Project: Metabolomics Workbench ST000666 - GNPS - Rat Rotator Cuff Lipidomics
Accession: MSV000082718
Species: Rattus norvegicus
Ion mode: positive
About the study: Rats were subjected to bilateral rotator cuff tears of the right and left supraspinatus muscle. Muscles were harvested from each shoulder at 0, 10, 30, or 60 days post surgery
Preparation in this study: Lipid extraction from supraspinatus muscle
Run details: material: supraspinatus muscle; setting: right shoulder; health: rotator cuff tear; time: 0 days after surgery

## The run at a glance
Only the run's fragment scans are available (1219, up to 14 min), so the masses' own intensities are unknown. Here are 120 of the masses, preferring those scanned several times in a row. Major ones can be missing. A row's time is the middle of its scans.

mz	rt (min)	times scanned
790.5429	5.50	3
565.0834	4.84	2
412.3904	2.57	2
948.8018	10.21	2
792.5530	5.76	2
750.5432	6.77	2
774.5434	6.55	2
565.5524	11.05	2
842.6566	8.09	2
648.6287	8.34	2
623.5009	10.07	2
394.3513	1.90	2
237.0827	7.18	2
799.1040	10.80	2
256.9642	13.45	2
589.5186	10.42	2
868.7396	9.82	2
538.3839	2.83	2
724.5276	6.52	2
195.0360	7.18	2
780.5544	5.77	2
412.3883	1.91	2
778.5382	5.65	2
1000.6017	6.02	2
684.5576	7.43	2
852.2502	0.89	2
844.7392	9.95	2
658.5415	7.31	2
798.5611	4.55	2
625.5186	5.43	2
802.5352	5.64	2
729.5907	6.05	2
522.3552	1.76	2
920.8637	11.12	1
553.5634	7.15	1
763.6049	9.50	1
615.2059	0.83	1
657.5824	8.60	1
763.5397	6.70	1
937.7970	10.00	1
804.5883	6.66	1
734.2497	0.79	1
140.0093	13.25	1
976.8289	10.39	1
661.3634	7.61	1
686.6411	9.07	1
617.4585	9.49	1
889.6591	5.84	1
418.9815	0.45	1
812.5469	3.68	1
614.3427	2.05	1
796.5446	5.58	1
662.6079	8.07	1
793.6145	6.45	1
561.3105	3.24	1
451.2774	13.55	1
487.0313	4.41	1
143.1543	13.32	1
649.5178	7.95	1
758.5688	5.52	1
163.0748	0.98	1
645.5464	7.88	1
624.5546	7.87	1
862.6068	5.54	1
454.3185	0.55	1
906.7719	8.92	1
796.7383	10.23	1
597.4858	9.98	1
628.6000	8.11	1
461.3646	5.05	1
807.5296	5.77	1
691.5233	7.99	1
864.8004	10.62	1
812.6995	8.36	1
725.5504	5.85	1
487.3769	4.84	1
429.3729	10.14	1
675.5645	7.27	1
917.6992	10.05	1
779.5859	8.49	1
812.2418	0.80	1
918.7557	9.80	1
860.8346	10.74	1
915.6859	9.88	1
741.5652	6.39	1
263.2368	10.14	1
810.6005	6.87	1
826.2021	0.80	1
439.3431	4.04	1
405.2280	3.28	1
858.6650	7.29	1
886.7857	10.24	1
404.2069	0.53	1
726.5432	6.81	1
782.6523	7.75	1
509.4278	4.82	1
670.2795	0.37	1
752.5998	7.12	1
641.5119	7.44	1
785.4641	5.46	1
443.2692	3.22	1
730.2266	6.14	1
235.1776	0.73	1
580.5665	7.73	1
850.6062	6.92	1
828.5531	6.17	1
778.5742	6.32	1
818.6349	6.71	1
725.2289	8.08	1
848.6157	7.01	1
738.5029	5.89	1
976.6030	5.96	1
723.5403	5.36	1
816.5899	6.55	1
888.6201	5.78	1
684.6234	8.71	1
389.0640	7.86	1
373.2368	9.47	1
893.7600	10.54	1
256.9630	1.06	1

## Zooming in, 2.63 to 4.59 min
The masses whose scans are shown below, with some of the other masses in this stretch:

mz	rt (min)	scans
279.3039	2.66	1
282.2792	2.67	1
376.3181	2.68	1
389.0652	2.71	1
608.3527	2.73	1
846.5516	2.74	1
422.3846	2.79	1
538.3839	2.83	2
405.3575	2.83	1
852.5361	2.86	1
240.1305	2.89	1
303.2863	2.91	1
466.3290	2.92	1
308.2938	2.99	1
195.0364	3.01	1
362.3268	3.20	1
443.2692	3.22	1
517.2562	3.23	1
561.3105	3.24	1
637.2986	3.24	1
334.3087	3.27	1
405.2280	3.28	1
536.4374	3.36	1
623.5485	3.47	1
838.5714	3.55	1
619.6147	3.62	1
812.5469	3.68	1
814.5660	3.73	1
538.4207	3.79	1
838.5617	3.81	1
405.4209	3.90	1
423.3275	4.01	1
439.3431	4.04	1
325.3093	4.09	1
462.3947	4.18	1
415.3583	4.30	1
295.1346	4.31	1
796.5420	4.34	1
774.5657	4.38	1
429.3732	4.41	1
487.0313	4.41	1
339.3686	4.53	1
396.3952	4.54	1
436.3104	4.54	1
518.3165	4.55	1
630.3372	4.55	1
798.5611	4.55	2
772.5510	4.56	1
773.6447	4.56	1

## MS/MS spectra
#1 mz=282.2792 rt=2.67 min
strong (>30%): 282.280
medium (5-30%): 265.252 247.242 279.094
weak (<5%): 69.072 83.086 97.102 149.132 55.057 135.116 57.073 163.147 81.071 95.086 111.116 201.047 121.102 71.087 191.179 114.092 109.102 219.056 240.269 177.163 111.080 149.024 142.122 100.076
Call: Ion C18H36NO+, likely [M+H]+ of C18H35NO; structure open. Confidence 0.90.
Peak assignments: 282.280 C18H36NO+ precursor | 265.252 C18H33O+ loss of NH3 | 247.242 C18H31+ loss of H2O + NH3 | 240.269 C16H34N+ loss of C2H2O | 149.132 C11H17+ | 142.122 C8H16NO+ loss of C10H20 | 135.116 C10H15+ | 121.102 C9H13+ | 114.092 C6H12NO+ loss of C12H24 | 111.116 C8H15+ loss of C10H21NO | 111.080 C7H11O+ loss of C11H25N | 109.102 C8H13+ loss of C10H23NO | 100.076 C5H10NO+ loss of C13H26 | 97.102 C7H13+ loss of C11H23NO | 95.086 C7H11+ loss of C11H25NO | 83.086 C6H11+ loss of C12H25NO

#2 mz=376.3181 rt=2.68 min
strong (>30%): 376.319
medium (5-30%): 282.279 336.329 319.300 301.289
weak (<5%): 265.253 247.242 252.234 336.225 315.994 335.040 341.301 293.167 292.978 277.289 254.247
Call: Composition C22H43NNaO2+; not identified further. Another ion of the same compound would help confirm this. Confidence 0.96.
Peak assignments: 376.319 C22H43NNaO2+ precursor | 319.300 C22H39O+ | 301.289 C22H37+ | 282.279 C18H36NO+ loss of C4H7NaO | 265.253 C18H33O+ loss of C4H10NNaO | 247.242 C18H31+

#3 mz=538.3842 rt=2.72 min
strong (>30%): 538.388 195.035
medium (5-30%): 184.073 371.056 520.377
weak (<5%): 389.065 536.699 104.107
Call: LPC 19:0, C27H56NO7P, [M+H]+; lysophosphatidylcholine by its class-specific fragments. The spectrum gives chain length, not branching or attachment site.
Peak assignments: 538.388 C27H57NO7P+ precursor | 520.377 C27H55NO6P+ loss of H2O | 184.073 C5H15NO4P+

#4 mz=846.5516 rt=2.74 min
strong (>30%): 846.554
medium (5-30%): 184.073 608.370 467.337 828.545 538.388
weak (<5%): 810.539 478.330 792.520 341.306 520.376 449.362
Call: Best ion formula, uncertain: C44H81NO12P+. Confidence 0.59.
Chance of each structure for C44H80NO12P [M+H]+: CCCCCCCCCCCCCCCC(=O)OCC(COP(=O)([O-])OCC[N+](C)(C)C)OC(=O)CCCC=CCC1C2CC(OO2)C1C=CC(CCCCC)OO, p=0.16 | CCC=CCC(O)C=CC1OC(O)CC(O)C1CC=CCCCC(=O)OC(COC(=O)CCCCCCCCCCCCCCC)COP(=O)([O-])OCC[N+](C)(C)C, p=0.05 | CCCCCCC=CCCCCCCCC(=O)OCC(COP(=O)([O-])OCC[N+](C)(C)C)OC(=O)CCCCC(=O)CC1C(O)CC(O)C1C=CC(O)CCCCC, p=0.03 | none of these, p=0.76
Peak assignments: 846.554 C44H81NO12P+ precursor | 792.520 C44H75NO9P+ loss of 3 H2O | 538.388 C27H57NO7P+ | 520.376 C27H55NO6P+ | 478.330 C24H49NO6P+ | 467.337 C27H47O6+ | 449.362 C28H49O4+ | 341.306 C21H41O3+ | 184.073 C5H15NO4P+

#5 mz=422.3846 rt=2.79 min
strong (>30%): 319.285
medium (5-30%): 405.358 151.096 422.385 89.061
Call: Ion C23H52NO5+, likely [M+NH4]+ of C23H48O5; structure open. Confidence 0.97. Class: Organooxygen compounds.
Peak assignments: 422.385 C23H52NO5+ precursor | 405.358 C23H49O5+ loss of NH3 | 319.285 C18H39O4+ loss of C5H13NO | 151.096 C6H15O4+

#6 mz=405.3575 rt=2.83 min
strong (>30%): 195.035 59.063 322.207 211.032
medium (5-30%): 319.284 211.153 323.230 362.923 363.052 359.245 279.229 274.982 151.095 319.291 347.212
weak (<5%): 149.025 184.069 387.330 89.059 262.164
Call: Comes out with scan 5, and the two masses fit one molecule, C23H48O5, as [M+NH4]+ there and [M+H]+ here. That would make the ion C23H49O5+.

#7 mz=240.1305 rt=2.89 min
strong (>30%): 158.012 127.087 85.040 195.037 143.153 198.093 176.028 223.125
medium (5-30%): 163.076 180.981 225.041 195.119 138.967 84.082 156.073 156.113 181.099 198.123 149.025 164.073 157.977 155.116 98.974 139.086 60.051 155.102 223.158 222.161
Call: By mass alone: 156.113 C7H14N3O+, 127.087 C6H11N2O+, 85.040 C3H5N2O+.

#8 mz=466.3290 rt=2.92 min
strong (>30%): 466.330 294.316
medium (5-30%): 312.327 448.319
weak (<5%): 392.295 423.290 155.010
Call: Ion C23H49NO6P+, likely [M+H]+ of C23H48NO6P; structure open. Confidence 0.98. Class: Glycerophospholipids.
Peak assignments: 466.330 C23H49NO6P+ precursor | 448.319 C23H47NO5P+ loss of H2O | 392.295 C20H43NO4P+ loss of C3H6O2 | 312.327 C20H42NO+ loss of C3H7O5P | 294.316 C20H40N+ loss of C3H9O6P

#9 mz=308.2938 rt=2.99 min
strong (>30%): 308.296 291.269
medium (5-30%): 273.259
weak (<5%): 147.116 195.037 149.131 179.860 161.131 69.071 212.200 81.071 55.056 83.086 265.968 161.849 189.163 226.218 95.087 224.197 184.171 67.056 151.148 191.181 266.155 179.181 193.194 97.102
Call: Ranked ion formulas (unconfirmed): C20H38NO+ 0.68. Top candidate: [M+H]+ of C20H37NO. Under C20H38NO+: assigned product ions: 291.269 C20H35O+, 273.259 C20H33+, 212.200 C13H26NO+, 184.171 C11H22NO+, 147.116 C11H15+, 83.086 C6H11+.

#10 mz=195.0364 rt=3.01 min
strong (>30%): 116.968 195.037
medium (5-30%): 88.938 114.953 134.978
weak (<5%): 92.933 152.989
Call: Likely inorganic or metal-containing ion. Confidence 0.80.

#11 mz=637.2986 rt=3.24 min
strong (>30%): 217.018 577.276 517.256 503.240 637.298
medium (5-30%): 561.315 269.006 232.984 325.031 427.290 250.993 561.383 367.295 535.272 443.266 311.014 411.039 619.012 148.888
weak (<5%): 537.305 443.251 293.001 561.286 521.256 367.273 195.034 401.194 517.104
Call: Composition C34H46NaO10+; not identified further. Confidence 0.95.
Peak assignments: 637.298 C34H46NaO10+ precursor | 577.276 C32H42NaO8+ loss of C2H4O2 | 561.286 C34H41O7+ | 535.272 C32H39O7+ | 503.240 C29H36NaO6+ loss of C5H10O4 | 443.266 C23H39O8+ loss of C11H7NaO2 | 367.295 C24H40NaO+ | 325.031 C15H10NaO7+

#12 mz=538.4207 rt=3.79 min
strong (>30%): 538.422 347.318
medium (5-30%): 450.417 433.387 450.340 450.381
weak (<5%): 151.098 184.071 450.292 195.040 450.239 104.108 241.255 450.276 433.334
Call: Ranked ion formulas (unconfirmed): C30H56N3O5+ 0.35.

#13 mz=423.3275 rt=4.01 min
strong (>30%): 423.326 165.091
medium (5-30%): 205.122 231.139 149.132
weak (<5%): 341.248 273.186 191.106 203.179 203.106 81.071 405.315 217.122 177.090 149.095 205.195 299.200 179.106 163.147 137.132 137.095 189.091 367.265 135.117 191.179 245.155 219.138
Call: Composition C29H43O2+; not identified further. Confidence 1.00.
Peak assignments: 423.326 C29H43O2+ precursor | 405.315 C29H41O+ loss of H2O | 341.248 C23H33O2+ loss of C6H10 | 299.200 C20H27O2+ loss of C9H16 | 273.186 C18H25O2+ loss of C11H18 | 231.139 C15H19O2+ loss of C14H24 | 217.122 C14H17O2+ | 205.195 C15H25+ | 205.122 C13H17O2+ | 203.179 C15H23+ | 203.106 C13H15O2+ | 191.106 C12H15O2+ | 179.106 C11H15O2+ | 177.090 C11H13O2+ | 165.091 C10H13O2+ | 149.132 C11H17+ | 149.095 C10H13O+

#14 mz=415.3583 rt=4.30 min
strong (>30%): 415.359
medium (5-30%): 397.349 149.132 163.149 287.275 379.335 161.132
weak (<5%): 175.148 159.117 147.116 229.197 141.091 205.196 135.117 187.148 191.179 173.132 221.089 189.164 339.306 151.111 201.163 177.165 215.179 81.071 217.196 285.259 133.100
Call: Composition C28H47O2+; not identified further. Confidence 0.99.
Peak assignments: 415.359 C28H47O2+ precursor | 397.349 C28H45O+ loss of H2O | 379.335 C28H43+ loss of 2 H2O | 339.306 C25H39+ loss of C3H8O2 | 285.259 C21H33+ loss of C7H14O2 | 217.196 C16H25+ loss of C12H22O2 | 215.179 C16H23+ | 205.196 C15H25+ | 201.163 C15H21+ | 191.179 C14H23+ | 189.164 C14H21+ | 187.148 C14H19+ | 177.165 C13H21+ | 175.148 C13H19+ | 173.132 C13H17+ | 163.149 C12H19+ | 161.132 C12H17+ | 159.117 C12H15+ | 151.111 C10H15O+ | 149.132 C11H17+ | 147.116 C11H15+ | 141.091 C8H13O2+ | 135.117 C10H15+ | 133.100 C10H13+

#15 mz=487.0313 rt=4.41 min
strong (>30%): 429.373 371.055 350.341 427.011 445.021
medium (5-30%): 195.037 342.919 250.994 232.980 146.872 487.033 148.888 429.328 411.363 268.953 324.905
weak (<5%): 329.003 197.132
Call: Precursor loses C2H2O to 445.021, C2H4O2 to 427.011.

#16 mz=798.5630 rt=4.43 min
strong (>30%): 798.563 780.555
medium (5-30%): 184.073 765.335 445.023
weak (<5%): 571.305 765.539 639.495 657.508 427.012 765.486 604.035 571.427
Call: A weak lead: PC 36:4;O, C44H80NO9P, [M+H]+. This scan alone may not settle the call. Confidence 0.59.
Peak assignments: 798.563 C44H81NO9P+ precursor | 780.555 C44H79NO8P+ loss of H2O | 571.305 C29H48O9P+ | 184.073 C5H15NO4P+

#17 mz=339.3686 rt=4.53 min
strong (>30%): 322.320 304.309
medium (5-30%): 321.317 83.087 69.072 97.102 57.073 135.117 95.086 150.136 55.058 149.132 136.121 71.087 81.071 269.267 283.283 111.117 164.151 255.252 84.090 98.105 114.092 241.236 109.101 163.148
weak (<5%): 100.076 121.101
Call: By mass alone: 135.117 C10H15+, 114.092 C6H12NO+, 111.117 C8H15+, 109.101 C8H13+, 97.102 C7H13+, 95.086 C7H11+.

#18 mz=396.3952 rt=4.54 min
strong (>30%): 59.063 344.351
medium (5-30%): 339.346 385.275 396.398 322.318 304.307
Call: Best ion formula, uncertain: C24H50N3O+. Another ion of the same compound would help confirm this. Much of the strong signal is not assigned to this ion.

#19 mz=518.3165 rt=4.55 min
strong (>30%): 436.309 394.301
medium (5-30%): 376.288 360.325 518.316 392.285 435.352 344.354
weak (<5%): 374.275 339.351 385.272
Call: Ranked ion formulas (unconfirmed): C26H50NO5P2+ 0.13.

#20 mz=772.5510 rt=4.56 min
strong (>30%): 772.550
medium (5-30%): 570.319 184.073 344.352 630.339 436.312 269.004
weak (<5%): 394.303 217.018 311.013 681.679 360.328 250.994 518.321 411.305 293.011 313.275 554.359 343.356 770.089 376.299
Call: Best ion formula, uncertain: C42H79NO9P+. This scan alone may not settle the call. Confidence 0.67.
Peak assignments: 772.550 C42H79NO9P+ precursor | 554.359 C30H53NO6P+ | 436.312 C26H45O3P+• | 411.305 C31H39+ | 360.328 C24H42NO+ | 344.352 C21H46NO2+ | 343.356 C22H47O2+ | 313.275 C19H37O3+ | 269.004 C7H10O9P+ | 250.994 C7H8O8P+ | 184.073 C5H15NO4P+

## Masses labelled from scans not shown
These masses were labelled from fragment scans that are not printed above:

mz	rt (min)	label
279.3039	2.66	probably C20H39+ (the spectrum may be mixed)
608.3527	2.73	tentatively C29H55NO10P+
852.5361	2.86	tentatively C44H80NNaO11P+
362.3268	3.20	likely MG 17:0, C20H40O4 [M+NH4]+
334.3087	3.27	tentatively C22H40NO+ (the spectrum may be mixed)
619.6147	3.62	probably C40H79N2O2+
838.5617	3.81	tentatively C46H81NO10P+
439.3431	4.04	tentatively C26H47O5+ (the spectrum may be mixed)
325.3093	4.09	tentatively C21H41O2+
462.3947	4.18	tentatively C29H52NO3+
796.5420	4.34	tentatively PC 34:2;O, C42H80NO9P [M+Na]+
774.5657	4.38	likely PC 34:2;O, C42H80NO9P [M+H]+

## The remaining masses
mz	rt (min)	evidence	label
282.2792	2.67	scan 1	probably C18H35NO [M+H]+
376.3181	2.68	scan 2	probably C22H43NNaO2+
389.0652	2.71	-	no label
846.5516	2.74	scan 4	tentatively C44H81NO12P+
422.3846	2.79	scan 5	probably C23H48O5 [M+NH4]+
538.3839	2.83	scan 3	LPC 19:0, C27H56NO7P [M+H]+
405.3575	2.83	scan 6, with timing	probably [M+H]+ of the molecule that gives 422.3846 (C23H48O5)
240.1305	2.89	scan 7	no label
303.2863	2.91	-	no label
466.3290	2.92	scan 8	probably C23H48NO6P [M+H]+
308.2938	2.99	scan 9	no label
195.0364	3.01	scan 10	probably an inorganic or metal-containing ion
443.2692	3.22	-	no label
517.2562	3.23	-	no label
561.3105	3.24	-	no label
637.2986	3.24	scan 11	C34H46NaO10+
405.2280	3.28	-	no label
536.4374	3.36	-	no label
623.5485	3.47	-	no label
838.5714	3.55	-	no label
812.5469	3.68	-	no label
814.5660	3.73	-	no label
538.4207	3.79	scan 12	no label
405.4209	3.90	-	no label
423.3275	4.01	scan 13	C29H43O2+
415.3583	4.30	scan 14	C28H47O2+
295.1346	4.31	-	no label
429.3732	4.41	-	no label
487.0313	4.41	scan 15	no label
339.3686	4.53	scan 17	no label
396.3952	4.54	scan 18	tentatively C24H50N3O+ (the spectrum may be mixed)
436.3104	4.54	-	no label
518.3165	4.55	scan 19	no label
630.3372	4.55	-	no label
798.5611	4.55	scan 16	tentatively PC 36:4;O, C44H80NO9P [M+H]+
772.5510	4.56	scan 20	tentatively C42H79NO9P+
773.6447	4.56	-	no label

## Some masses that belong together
- At 2.79 min, 2 masses probably come from one molecule, C23H48O5: 422.3846 [M+NH4]+ and 405.3575 [M+H]+.